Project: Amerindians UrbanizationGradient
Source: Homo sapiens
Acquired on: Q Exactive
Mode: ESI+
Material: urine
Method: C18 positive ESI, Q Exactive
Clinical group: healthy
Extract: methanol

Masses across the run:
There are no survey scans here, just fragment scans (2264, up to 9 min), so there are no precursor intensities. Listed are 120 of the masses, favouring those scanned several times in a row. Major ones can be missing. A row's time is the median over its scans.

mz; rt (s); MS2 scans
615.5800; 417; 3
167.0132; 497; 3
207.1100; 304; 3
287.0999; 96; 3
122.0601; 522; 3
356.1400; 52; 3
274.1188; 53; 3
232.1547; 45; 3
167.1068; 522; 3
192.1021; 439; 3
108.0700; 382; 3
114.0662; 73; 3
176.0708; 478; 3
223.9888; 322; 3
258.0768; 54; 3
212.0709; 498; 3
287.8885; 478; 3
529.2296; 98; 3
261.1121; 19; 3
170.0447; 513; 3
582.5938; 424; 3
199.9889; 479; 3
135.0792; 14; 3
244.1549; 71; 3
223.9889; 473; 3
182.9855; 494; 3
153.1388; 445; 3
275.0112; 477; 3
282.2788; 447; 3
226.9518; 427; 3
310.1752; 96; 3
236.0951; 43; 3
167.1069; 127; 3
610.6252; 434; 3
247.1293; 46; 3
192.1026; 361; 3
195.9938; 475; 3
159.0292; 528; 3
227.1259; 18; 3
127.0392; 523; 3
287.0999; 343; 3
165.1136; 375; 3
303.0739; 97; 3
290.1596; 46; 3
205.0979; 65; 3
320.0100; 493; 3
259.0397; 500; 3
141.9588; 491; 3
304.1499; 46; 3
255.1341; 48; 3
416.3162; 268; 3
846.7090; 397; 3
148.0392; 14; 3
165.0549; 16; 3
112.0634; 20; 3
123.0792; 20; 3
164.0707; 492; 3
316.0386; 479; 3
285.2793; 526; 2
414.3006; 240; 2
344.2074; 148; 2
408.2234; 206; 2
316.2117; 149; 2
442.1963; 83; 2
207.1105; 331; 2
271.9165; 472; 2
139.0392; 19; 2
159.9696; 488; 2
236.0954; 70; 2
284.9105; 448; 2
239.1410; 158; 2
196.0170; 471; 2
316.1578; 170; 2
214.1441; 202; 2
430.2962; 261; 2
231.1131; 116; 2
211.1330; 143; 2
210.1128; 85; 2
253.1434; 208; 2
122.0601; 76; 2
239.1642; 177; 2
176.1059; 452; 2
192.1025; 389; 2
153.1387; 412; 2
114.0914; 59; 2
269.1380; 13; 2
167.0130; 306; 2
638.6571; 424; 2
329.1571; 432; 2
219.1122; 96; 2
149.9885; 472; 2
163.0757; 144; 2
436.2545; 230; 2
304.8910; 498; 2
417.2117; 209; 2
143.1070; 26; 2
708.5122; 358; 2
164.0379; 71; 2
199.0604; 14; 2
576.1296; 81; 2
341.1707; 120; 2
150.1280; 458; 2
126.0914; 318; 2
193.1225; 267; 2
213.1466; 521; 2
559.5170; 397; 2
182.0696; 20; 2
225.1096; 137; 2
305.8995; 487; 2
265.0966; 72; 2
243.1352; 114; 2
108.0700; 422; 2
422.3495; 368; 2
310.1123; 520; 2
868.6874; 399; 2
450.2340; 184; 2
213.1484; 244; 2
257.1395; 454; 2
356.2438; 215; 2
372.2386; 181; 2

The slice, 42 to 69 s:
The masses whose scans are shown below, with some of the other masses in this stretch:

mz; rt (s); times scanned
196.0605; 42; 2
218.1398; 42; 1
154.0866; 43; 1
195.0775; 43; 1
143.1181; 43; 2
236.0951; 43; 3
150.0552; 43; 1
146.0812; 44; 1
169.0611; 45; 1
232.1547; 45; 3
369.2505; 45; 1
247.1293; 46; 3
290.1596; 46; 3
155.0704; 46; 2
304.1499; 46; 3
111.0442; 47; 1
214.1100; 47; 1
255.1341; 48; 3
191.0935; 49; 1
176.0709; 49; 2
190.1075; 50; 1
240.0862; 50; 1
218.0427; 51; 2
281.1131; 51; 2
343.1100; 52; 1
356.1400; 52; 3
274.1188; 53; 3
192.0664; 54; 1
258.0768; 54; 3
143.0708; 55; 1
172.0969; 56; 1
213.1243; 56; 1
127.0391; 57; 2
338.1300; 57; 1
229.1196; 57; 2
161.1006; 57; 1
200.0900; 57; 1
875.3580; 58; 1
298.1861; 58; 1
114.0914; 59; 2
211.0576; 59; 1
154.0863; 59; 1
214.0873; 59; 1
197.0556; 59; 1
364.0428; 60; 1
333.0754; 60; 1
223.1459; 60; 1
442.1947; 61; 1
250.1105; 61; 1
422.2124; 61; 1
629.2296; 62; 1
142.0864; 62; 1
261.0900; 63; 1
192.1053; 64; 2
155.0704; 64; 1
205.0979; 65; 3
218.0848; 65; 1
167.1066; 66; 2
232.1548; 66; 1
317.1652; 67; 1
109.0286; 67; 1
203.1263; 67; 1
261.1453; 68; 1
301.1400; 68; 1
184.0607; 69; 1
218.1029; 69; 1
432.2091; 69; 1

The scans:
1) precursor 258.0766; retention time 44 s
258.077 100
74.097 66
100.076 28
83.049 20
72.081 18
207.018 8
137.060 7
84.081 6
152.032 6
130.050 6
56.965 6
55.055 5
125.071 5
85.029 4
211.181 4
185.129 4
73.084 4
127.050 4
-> Ion C9H17NNaO4S+, likely [M+Na]+ of C9H17NO4S; structure open. Likely class: Carboxylic acids and derivatives. Another ion of the same compound would help confirm this.
Annotated peaks:
- m/z 55.055 C4H7+
- m/z 72.081 C4H10N+
- m/z 74.097 C4H12N+
- m/z 83.049 C5H7O+
- m/z 84.081 C5H10N+
- m/z 85.029 C4H5O2+
- m/z 100.076 C5H10NO+
- m/z 130.050 C5H8NO3+
- m/z 137.060 C8H9O2+
- m/z 152.032 C5H7NNaO3+
- m/z 258.077 C9H17NNaO4S+ (precursor)

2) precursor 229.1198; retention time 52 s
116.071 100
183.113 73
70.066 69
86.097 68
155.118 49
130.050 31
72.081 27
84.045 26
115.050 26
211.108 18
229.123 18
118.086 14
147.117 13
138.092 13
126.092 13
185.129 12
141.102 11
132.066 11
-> Ion C10H17N2O4+, likely [M+H]+ of C10H16N2O4; structure open.
Possible structures for C10H16N2O4 [M+H]+ (probability):
- Pyroglutamylvaline, CC(C)C(NC(=O)C1CCC(=O)N1)C(=O)O 0.23
- Hydroxyprolyl-Proline, O=C(O)C1CCCN1C(=O)C1CC(O)CN1 0.03
- CC(C)C(N)C(=O)N1C(=O)CCC1C(=O)O 0.03
- other 0.71
Annotated peaks:
- m/z 70.066 C4H8N+
- m/z 72.081 C4H10N+
- m/z 84.045 C4H6NO+
- m/z 86.097 C5H12N+
- m/z 115.050 C4H7N2O2+
- m/z 116.071 C5H10NO2+
- m/z 118.086 C5H12NO2+
- m/z 126.092 C7H12NO+
- m/z 130.050 C5H8NO3+ loss of C5H9NO
- m/z 132.066 C5H10NO3+ loss of C5H7NO
- m/z 138.092 C8H12NO+ loss of C2H5NO3
- m/z 141.102 C7H13N2O+ loss of C3H4O3
- m/z 155.118 C8H15N2O+ loss of C2H2O3
- m/z 183.113 C9H15N2O2+ loss of CH2O2
- m/z 185.129 C9H17N2O2+ loss of CO2
- m/z 211.108 C10H15N2O3+ loss of H2O

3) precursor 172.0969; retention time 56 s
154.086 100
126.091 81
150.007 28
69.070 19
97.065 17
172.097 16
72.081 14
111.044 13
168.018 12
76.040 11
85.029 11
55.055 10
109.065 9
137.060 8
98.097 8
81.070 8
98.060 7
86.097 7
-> Composition C8H14NO3+; not identified further.
Annotated peaks:
- m/z 55.055 C4H7+
- m/z 69.070 C5H9+
- m/z 72.081 C4H10N+
- m/z 76.040 C2H6NO2+ loss of C6H8O
- m/z 81.070 C6H9+ loss of C2H5NO3
- m/z 85.029 C4H5O2+ loss of C4H9NO
- m/z 86.097 C5H12N+ loss of C3H2O3
- m/z 97.065 C6H9O+ loss of C2H5NO2
- m/z 98.060 C5H8NO+ loss of C3H6O2
- m/z 98.097 C6H12N+ loss of C2H2O3
- m/z 109.065 C7H9O+ loss of CH5NO2
- m/z 111.044 C6H7O2+ loss of C2H7NO
- m/z 126.091 C7H12NO+ loss of CH2O2
- m/z 137.060 C8H9O2+ loss of H2O + NH3
- m/z 154.086 C8H12NO2+ loss of H2O
- m/z 172.097 C8H14NO3+ (precursor)

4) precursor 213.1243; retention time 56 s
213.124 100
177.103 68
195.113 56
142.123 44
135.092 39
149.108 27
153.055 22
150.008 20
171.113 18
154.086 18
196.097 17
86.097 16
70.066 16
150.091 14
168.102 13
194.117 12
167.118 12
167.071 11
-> Ion C10H17N2O3+, likely [M+H]+ of C10H16N2O3; structure open.
Annotated peaks:
- m/z 70.066 C4H8N+
- m/z 86.097 C5H12N+
- m/z 135.092 C8H11N2+ loss of C2H6O3
- m/z 142.123 C8H16NO+ loss of C2HNO2
- m/z 149.108 C9H13N2+ loss of CH2O2 + H2O
- m/z 150.091 C9H12NO+ loss of CH5NO2
- m/z 153.055 C8H9O3+ loss of C2H8N2
- m/z 154.086 C8H12NO2+ loss of C2H5NO
- m/z 167.071 C9H11O3+ loss of CH6N2
- m/z 167.118 C9H15N2O+ loss of CH2O2
- m/z 168.102 C9H14NO2+ loss of CH3NO
- m/z 171.113 C8H15N2O2+ loss of C2H2O
- m/z 177.103 C10H13N2O+ loss of 2 H2O
- m/z 195.113 C10H15N2O2+ loss of H2O
- m/z 196.097 C10H14NO3+ loss of NH3
- m/z 213.124 C10H17N2O3+ (precursor)

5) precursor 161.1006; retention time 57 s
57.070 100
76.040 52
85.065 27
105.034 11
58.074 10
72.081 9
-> Ion C7H14NO3+, likely [M+H]+ of C7H13NO3; structure open. The selected precursor is its M+1 isotope peak.

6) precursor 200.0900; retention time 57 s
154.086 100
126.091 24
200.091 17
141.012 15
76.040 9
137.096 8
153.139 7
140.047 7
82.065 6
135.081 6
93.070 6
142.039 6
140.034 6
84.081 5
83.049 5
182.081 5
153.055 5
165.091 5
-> Composition C9H14NO4+; not identified further.
Annotated peaks:
- m/z 76.040 C2H6NO2+
- m/z 82.065 C5H8N+
- m/z 83.049 C5H7O+
- m/z 84.081 C5H10N+
- m/z 93.070 C7H9+
- m/z 126.091 C7H12NO+ loss of C2H2O3
- m/z 140.034 C6H6NO3+ loss of C3H8O
- m/z 153.055 C8H9O3+ loss of CH5NO
- m/z 154.086 C8H12NO2+ loss of CH2O2
- m/z 182.081 C9H12NO3+ loss of H2O
- m/z 200.091 C9H14NO4+ (precursor)

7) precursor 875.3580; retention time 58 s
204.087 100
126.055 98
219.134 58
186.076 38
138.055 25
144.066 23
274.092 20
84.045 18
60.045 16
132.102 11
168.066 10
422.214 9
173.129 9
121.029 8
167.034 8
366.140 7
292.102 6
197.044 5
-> Ion formula probably C34H59N4O22+.
Annotated peaks:
- m/z 60.045 C2H6NO+
- m/z 84.045 C4H6NO+
- m/z 121.029 C7H5O2+
- m/z 126.055 C6H8NO2+
- m/z 132.102 C6H14NO2+
- m/z 138.055 C7H8NO2+
- m/z 144.066 C6H10NO3+
- m/z 167.034 C8H7O4+
- m/z 168.066 C8H10NO3+
- m/z 173.129 C8H17N2O2+
- m/z 186.076 C8H12NO4+
- m/z 197.044 C9H9O5+
- m/z 204.087 C8H14NO5+
- m/z 219.134 C9H19N2O4+
- m/z 274.092 C11H16NO7+
- m/z 292.102 C11H18NO8+
- m/z 366.140 C14H24NO10+

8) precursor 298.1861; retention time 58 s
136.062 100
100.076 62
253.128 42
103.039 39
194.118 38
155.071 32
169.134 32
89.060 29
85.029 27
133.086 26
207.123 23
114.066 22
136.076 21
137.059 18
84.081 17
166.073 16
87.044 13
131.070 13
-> Ion formula probably C12H28NO7+. A better scan would help confirm this.
Annotated peaks:
- m/z 85.029 C4H5O2+
- m/z 87.044 C4H7O2+
- m/z 89.060 C4H9O2+
- m/z 103.039 C4H7O3+
- m/z 131.070 C6H11O3+
- m/z 133.086 C6H13O3+
- m/z 137.059 C8H9O2+
- m/z 155.071 C8H11O3+
- m/z 194.118 C11H16NO2+
- m/z 207.123 C9H19O5+ loss of C3H9NO2
- m/z 253.128 C10H21O7+ loss of C2H7N

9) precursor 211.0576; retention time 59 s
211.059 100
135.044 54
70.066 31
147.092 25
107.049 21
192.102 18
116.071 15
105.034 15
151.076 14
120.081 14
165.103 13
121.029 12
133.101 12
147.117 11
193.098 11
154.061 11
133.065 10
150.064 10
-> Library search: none. Formula: undetermined.

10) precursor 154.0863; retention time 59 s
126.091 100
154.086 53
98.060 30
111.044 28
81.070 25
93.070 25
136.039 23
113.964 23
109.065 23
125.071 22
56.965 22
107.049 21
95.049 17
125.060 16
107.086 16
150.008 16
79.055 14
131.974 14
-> Composition C8H12NO2+; not identified further.
Annotated peaks:
- m/z 79.055 C6H7+ loss of C2H5NO2
- m/z 81.070 C6H9+ loss of C2H3NO2
- m/z 93.070 C7H9+ loss of CH3NO2
- m/z 95.049 C6H7O+ loss of C2H5NO
- m/z 98.060 C5H8NO+ loss of C3H4O
- m/z 107.049 C7H7O+ loss of CH5NO
- m/z 109.065 C7H9O+ loss of CH3NO
- m/z 111.044 C6H7O2+ loss of C2H5N
- m/z 125.060 C7H9O2+ loss of CH3N
- m/z 126.091 C7H12NO+ loss of CO
- m/z 154.086 C8H12NO2+ (precursor)

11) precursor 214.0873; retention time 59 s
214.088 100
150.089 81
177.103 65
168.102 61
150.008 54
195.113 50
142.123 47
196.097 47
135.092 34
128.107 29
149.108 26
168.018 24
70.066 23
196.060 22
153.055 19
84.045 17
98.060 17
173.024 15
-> Ion formula probably C8H17NNaO2S+. Another ion of the same compound would help confirm this.

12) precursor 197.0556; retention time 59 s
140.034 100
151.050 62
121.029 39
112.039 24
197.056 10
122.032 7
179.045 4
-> [M+H]+ of C8H8N2O4; best candidate, uncertain: 2-[(3-hydroxypyridine-2-carbonyl)amino]acetic acid, O=C(O)CNC(=O)c1ncccc1O.
Possible structures for C8H8N2O4 [M+H]+ (probability):
- 2-[(3-hydroxypyridine-2-carbonyl)amino]acetic acid, O=C(O)CNC(=O)c1ncccc1O 0.58
- other 0.42
Annotated peaks:
- m/z 112.039 C5H6NO2+ loss of C3H3NO2
- m/z 121.029 C7H5O2+ loss of CH4N2O2
- m/z 140.034 C6H6NO3+ loss of C2H3NO
- m/z 151.050 C7H7N2O2+ loss of CH2O2
- m/z 179.045 C8H7N2O3+ loss of H2O
- m/z 197.056 C8H9N2O4+ (precursor)

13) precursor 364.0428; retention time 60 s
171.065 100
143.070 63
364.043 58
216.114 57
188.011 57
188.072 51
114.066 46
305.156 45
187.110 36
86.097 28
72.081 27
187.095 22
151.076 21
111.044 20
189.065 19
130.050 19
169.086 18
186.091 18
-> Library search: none. Ranked ion formulas (unconfirmed): C15H14N3O4S2+, score 0.57. If right, neutral C15H13N3O4S2, [M+H]+. Under C15H14N3O4S2+: fragment formulas: 216.114 C12H14N3O+, 189.065 C10H9N2O2+, 186.091 C12H12NO+, 151.076 C9H11O2+, 130.050 C5H8NO3+, 114.066 C4H8N3O+, 111.044 C6H7O2+.

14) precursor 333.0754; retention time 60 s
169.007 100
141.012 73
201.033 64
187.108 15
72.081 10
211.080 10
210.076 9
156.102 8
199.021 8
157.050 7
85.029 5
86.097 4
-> Likely COC(=O)Cc1cn(C2OC(CO)C(O)C2O)c(=S)[nH]c1=O (C12H16N2O7S, [M+H]+). Likely class: Pyrimidine nucleosides.
Possible structures (probability):
- COC(=O)Cc1cn(C2OC(CO)C(O)C2O)c(=S)[nH]c1=O as [M+H]+ 0.73
- COC(=O)CSc1[nH]c(=O)cc[n+]1C1OC(CO)C(O)C1O as [M+H]+ 0.04
- other 0.23
Annotated peaks:
- m/z 72.081 C4H10N+
- m/z 85.029 C4H5O2+
- m/z 86.097 C5H12N+
- m/z 141.012 C5H5N2OS+
- m/z 156.102 C8H14NO2+
- m/z 157.050 C7H9O4+
- m/z 169.007 C6H5N2O2S+
- m/z 187.108 C8H15N2O3+
- m/z 201.033 C7H9N2O3S+ from *n1cc(CC(=O)OC)c(=O)[nH]c1=S
- m/z 210.076 C10H12NO4+
- m/z 211.080 C11H15O2S+

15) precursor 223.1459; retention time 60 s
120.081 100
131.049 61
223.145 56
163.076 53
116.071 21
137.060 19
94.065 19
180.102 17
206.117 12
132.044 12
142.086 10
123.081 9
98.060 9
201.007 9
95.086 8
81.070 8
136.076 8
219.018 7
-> Ion formula probably C12H19N2O2+. A better scan would help confirm this.
Annotated peaks:
- m/z 81.070 C6H9+
- m/z 94.065 C6H8N+
- m/z 95.086 C7H11+
- m/z 98.060 C5H8NO+
- m/z 116.071 C5H10NO2+
- m/z 120.081 C8H10N+
- m/z 123.081 C8H11O+
- m/z 131.049 C9H7O+
- m/z 136.076 C8H10NO+ loss of C4H9NO
- m/z 137.060 C8H9O2+ loss of C4H10N2
- m/z 142.086 C7H12NO2+ loss of C5H7N
- m/z 163.076 C10H11O2+ loss of C2H8N2
- m/z 180.102 C10H14NO2+ loss of C2H5N
- m/z 206.117 C12H16NO2+ loss of NH3
- m/z 223.145 C12H19N2O2+ (precursor)

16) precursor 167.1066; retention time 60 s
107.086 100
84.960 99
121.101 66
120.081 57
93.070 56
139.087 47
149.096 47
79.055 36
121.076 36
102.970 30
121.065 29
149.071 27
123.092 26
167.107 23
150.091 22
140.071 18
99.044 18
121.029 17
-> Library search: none. Formula: undetermined. Neutral losses: H2O to 149.096, CH2O2 to 121.101, C2H6O to 121.065, C2H4O2 to 107.086. Small ions: 123.092 C7H11N2+, 121.101 C9H13+, 121.076 C7H9N2+, 120.081 C8H10N+, 107.086 C8H11+, 93.070 C7H9+, 79.055 C6H7+.

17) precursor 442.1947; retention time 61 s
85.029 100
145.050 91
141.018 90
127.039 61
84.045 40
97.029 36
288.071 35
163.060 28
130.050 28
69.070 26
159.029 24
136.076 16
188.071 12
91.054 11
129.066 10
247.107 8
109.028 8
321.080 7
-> Ion formula probably C17H32NO12+. A better scan would help confirm this.
Annotated peaks:
- m/z 69.070 C5H9+
- m/z 85.029 C4H5O2+
- m/z 91.054 C7H7+
- m/z 97.029 C5H5O2+
- m/z 109.028 C6H5O2+
- m/z 127.039 C6H7O3+
- m/z 141.018 C6H5O4+
- m/z 145.050 C6H9O4+
- m/z 159.029 C6H7O5+
- m/z 163.060 C6H11O5+
- m/z 188.071 C11H10NO2+

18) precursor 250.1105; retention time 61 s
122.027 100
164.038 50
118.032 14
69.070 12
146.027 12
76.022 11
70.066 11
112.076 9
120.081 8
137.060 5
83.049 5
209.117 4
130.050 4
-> Ion formula probably C10H20NO4S+.
Possible structures for C10H19NO4S [M+H]+ (probability):
- N-acetylfelinine*, CC(=O)NC(CSC(C)(C)CCO)C(=O)O 0.18
- other 0.82
Annotated peaks:
- m/z 69.070 C5H9+
- m/z 70.066 C4H8N+
- m/z 76.022 C2H6NS+
- m/z 83.049 C5H7O+
- m/z 112.076 C6H10NO+
- m/z 118.032 C4H8NOS+
- m/z 120.081 C8H10N+
- m/z 122.027 C3H8NO2S+
- m/z 130.050 C5H8NO3+
- m/z 137.060 C8H9O2+
- m/z 146.027 C5H8NO2S+
- m/z 164.038 C5H10NO3S+ loss of C5H10O

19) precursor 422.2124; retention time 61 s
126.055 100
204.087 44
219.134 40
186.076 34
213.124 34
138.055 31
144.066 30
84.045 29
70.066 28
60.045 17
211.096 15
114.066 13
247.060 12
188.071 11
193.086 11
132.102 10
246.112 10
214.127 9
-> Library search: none. Formula: undetermined. Neutral losses: C8H13NO5 to 219.134. Small ions: 144.066 C6H10NO3+, 84.045 C4H6NO+, 70.066 C4H8N+, 60.045 C2H6NO+.

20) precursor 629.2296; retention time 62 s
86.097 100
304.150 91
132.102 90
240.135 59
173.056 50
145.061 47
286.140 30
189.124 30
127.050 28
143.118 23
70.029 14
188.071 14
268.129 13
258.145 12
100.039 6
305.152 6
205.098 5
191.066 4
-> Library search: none. Formula: undetermined. Small ions: 100.039 C4H6NO2+, 86.097 C5H12N+, 70.029 C3H4NO+.

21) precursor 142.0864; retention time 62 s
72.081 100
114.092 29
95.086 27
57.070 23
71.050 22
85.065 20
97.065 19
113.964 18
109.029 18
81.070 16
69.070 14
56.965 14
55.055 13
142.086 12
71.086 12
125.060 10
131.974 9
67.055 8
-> Ion C7H12NO2+, likely [M+H]+ of C7H11NO2; structure open.
Annotated peaks:
- m/z 55.055 C4H7+ loss of C3H5NO2
- m/z 57.070 C4H9+ loss of C3H3NO2
- m/z 67.055 C5H7+ loss of C2H5NO2
- m/z 69.070 C5H9+ loss of C2H3NO2
- m/z 71.050 C4H7O+ loss of C3H5NO
- m/z 71.086 C5H11+ loss of C2HNO2
- m/z 72.081 C4H10N+ loss of C3H2O2
- m/z 81.070 C6H9+ loss of CH3NO2
- m/z 85.065 C5H9O+ loss of C2H3NO
- m/z 97.065 C6H9O+ loss of CH3NO
- m/z 114.092 C6H12NO+ loss of CO
- m/z 125.060 C7H9O2+ loss of NH3
- m/z 142.086 C7H12NO2+ (precursor)

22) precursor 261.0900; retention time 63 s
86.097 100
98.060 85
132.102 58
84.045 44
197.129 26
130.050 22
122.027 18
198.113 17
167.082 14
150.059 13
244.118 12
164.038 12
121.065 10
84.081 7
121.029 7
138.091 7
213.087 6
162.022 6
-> Ion C10H17N2O4S+, likely [M+H]+ of C10H16N2O4S; structure open.
Annotated peaks:
- m/z 84.045 C4H6NO+
- m/z 84.081 C5H10N+
- m/z 86.097 C5H12N+
- m/z 98.060 C5H8NO+
- m/z 121.029 C7H5O2+
- m/z 121.065 C8H9O+
- m/z 122.027 C3H8NO2S+
- m/z 130.050 C5H8NO3+
- m/z 132.102 C6H14NO2+
- m/z 138.091 C8H12NO+
- m/z 150.059 C5H12NO2S+
- m/z 162.022 C5H8NO3S+ loss of C5H9NO
- m/z 164.038 C5H10NO3S+ loss of C5H7NO
- m/z 167.082 C8H11N2O2+ loss of C2H6O2S
- m/z 197.129 C10H17N2O2+ loss of O2S
- m/z 198.113 C10H16NO3+ loss of HNOS
- m/z 213.087 C9H13N2O4+ loss of CH4S

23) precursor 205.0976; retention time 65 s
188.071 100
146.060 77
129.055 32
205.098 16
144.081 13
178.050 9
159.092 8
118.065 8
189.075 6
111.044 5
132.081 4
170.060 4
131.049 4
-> Likely Tryptophan, NC(Cc1c[nH]c2ccccc12)C(=O)O (C11H12N2O2, [M+H]+).
Possible structures for C11H12N2O2 [M+H]+ (probability):
- Tryptophan, NC(Cc1c[nH]c2ccccc12)C(=O)O 0.82
- other 0.18
Annotated peaks:
- m/z 111.044 C6H7O2+ loss of C5H6N2
- m/z 118.065 C8H8N+ from *c1c[nH]c2ccccc12
- m/z 131.049 C9H7O+ loss of C2H6N2O
- m/z 132.081 C9H10N+ from *Cc1c[nH]c2ccccc12
- m/z 144.081 C10H10N+ loss of CH3NO2
- m/z 146.060 C9H8NO+ loss of C2H5NO
- m/z 159.092 C10H11N2+ tryptophan immonium
- m/z 170.060 C11H8NO+ loss of H2O + NH3
- m/z 188.071 C11H10NO2+ loss of NH3
- m/z 205.098 C11H13N2O2+ (precursor)

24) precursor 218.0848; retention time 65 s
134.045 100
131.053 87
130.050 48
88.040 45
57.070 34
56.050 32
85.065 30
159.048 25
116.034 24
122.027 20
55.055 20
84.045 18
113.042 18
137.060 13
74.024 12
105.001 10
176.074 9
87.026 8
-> Ion formula probably C9H16NO3S+. Likely class: Carboxylic acids and derivatives.
Annotated peaks:
- m/z 55.055 C4H7+
- m/z 56.050 C3H6N+
- m/z 57.070 C4H9+
- m/z 74.024 C2H4NO2+
- m/z 84.045 C4H6NO+
- m/z 85.065 C5H9O+
- m/z 87.026 C4H7S+
- m/z 88.040 C3H6NO2+
- m/z 105.001 C3H5O2S+
- m/z 113.042 C6H9S+
- m/z 116.034 C4H6NO3+
- m/z 122.027 C3H8NO2S+ loss of C6H8O
- m/z 130.050 C5H8NO3+ loss of C4H8S
- m/z 131.053 C6H11OS+ loss of C3H5NO2
- m/z 137.060 C8H9O2+
- m/z 159.048 C7H11O2S+ loss of C2H5NO
- m/z 176.074 C7H14NO2S+ loss of C2H2O

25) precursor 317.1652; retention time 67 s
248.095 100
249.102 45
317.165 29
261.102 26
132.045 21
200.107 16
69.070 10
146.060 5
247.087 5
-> Ion formula probably C21H21N2O+.
Annotated peaks:
- m/z 69.070 C5H9+
- m/z 132.045 C8H6NO+
- m/z 146.060 C9H8NO+
- m/z 200.107 C13H14NO+
- m/z 247.087 C16H11N2O+ loss of C5H10
- m/z 248.095 C16H12N2O+•
- m/z 249.102 C16H13N2O+ loss of C5H8
- m/z 261.102 C17H13N2O+ loss of C4H8
- m/z 317.165 C21H21N2O+ (precursor)

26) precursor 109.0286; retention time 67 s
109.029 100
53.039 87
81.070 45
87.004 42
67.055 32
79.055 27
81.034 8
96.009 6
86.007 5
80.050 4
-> Tentatively 5-Hydroxymethyl-2-furancarboxaldehyde, O=Cc1ccc(CO)o1 or a related isomer (C6H6O3, [M+H-H2O]+).

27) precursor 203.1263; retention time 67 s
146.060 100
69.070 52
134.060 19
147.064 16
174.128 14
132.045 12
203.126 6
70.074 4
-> Ion C13H16NO+, likely [M+H]+ of C13H15NO; structure open. The selected precursor is its M+1 isotope peak.

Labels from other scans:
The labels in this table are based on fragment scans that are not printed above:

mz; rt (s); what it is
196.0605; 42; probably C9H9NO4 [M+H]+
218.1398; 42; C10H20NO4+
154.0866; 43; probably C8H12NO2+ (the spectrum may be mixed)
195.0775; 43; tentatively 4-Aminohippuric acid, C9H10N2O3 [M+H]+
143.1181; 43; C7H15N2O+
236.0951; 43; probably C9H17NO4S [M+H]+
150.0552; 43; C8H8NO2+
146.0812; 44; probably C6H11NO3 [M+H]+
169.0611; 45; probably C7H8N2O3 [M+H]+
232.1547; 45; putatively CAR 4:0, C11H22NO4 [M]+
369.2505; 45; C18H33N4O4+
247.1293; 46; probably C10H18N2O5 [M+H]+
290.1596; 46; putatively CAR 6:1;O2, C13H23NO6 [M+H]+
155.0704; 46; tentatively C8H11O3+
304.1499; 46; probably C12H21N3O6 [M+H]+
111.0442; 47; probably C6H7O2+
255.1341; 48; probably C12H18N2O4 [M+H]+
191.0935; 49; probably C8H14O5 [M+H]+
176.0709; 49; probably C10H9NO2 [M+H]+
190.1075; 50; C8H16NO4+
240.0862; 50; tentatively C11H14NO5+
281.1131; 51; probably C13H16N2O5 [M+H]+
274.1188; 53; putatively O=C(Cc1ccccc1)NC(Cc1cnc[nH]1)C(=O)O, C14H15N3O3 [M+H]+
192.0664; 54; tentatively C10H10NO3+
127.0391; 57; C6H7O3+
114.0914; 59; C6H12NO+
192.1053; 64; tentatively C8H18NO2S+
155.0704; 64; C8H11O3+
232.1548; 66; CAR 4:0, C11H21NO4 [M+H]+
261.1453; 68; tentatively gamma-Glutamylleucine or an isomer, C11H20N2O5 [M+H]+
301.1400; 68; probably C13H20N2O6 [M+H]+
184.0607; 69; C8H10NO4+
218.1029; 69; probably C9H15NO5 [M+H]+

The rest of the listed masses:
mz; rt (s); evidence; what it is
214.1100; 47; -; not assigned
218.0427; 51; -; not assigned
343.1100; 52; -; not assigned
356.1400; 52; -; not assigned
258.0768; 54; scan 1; probably C9H17NO4S [M+Na]+
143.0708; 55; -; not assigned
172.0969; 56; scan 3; C8H14NO3+
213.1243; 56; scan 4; probably C10H16N2O3 [M+H]+
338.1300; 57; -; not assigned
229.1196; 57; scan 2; probably C10H16N2O4 [M+H]+
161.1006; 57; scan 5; perhaps an isotope peak of C7H14NO3+
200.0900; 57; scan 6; C9H14NO4+
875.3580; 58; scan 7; tentatively C34H59N4O22+
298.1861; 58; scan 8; tentatively C12H28NO7+
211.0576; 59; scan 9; not assigned
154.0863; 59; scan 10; C8H12NO2+
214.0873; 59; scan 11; tentatively C8H17NNaO2S+
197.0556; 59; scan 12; tentatively 2-[(3-hydroxypyridine-2-carbonyl)amino]acetic acid, C8H8N2O4 [M+H]+
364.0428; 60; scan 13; not assigned
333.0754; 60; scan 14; likely COC(=O)Cc1cn(C2OC(CO)C(O)C2O)c(=S)[nH]c1=O, C12H16N2O7S [M+H]+
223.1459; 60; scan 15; tentatively C12H19N2O2+
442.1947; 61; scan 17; tentatively C17H32NO12+
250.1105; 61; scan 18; tentatively C10H20NO4S+
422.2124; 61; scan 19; not assigned
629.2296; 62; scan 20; not assigned
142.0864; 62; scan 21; probably C7H11NO2 [M+H]+
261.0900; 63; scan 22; probably C10H16N2O4S [M+H]+
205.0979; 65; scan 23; likely Tryptophan, C11H12N2O2 [M+H]+
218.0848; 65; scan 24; tentatively C9H16NO3S+
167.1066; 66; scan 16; not assigned
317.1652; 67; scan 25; tentatively C21H21N2O+
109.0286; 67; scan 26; tentatively 5-Hydroxymethyl-2-furancarboxaldehyde or an isomer, C6H6O3 [M+H-H2O]+
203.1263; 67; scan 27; perhaps an isotope peak of C13H16NO+
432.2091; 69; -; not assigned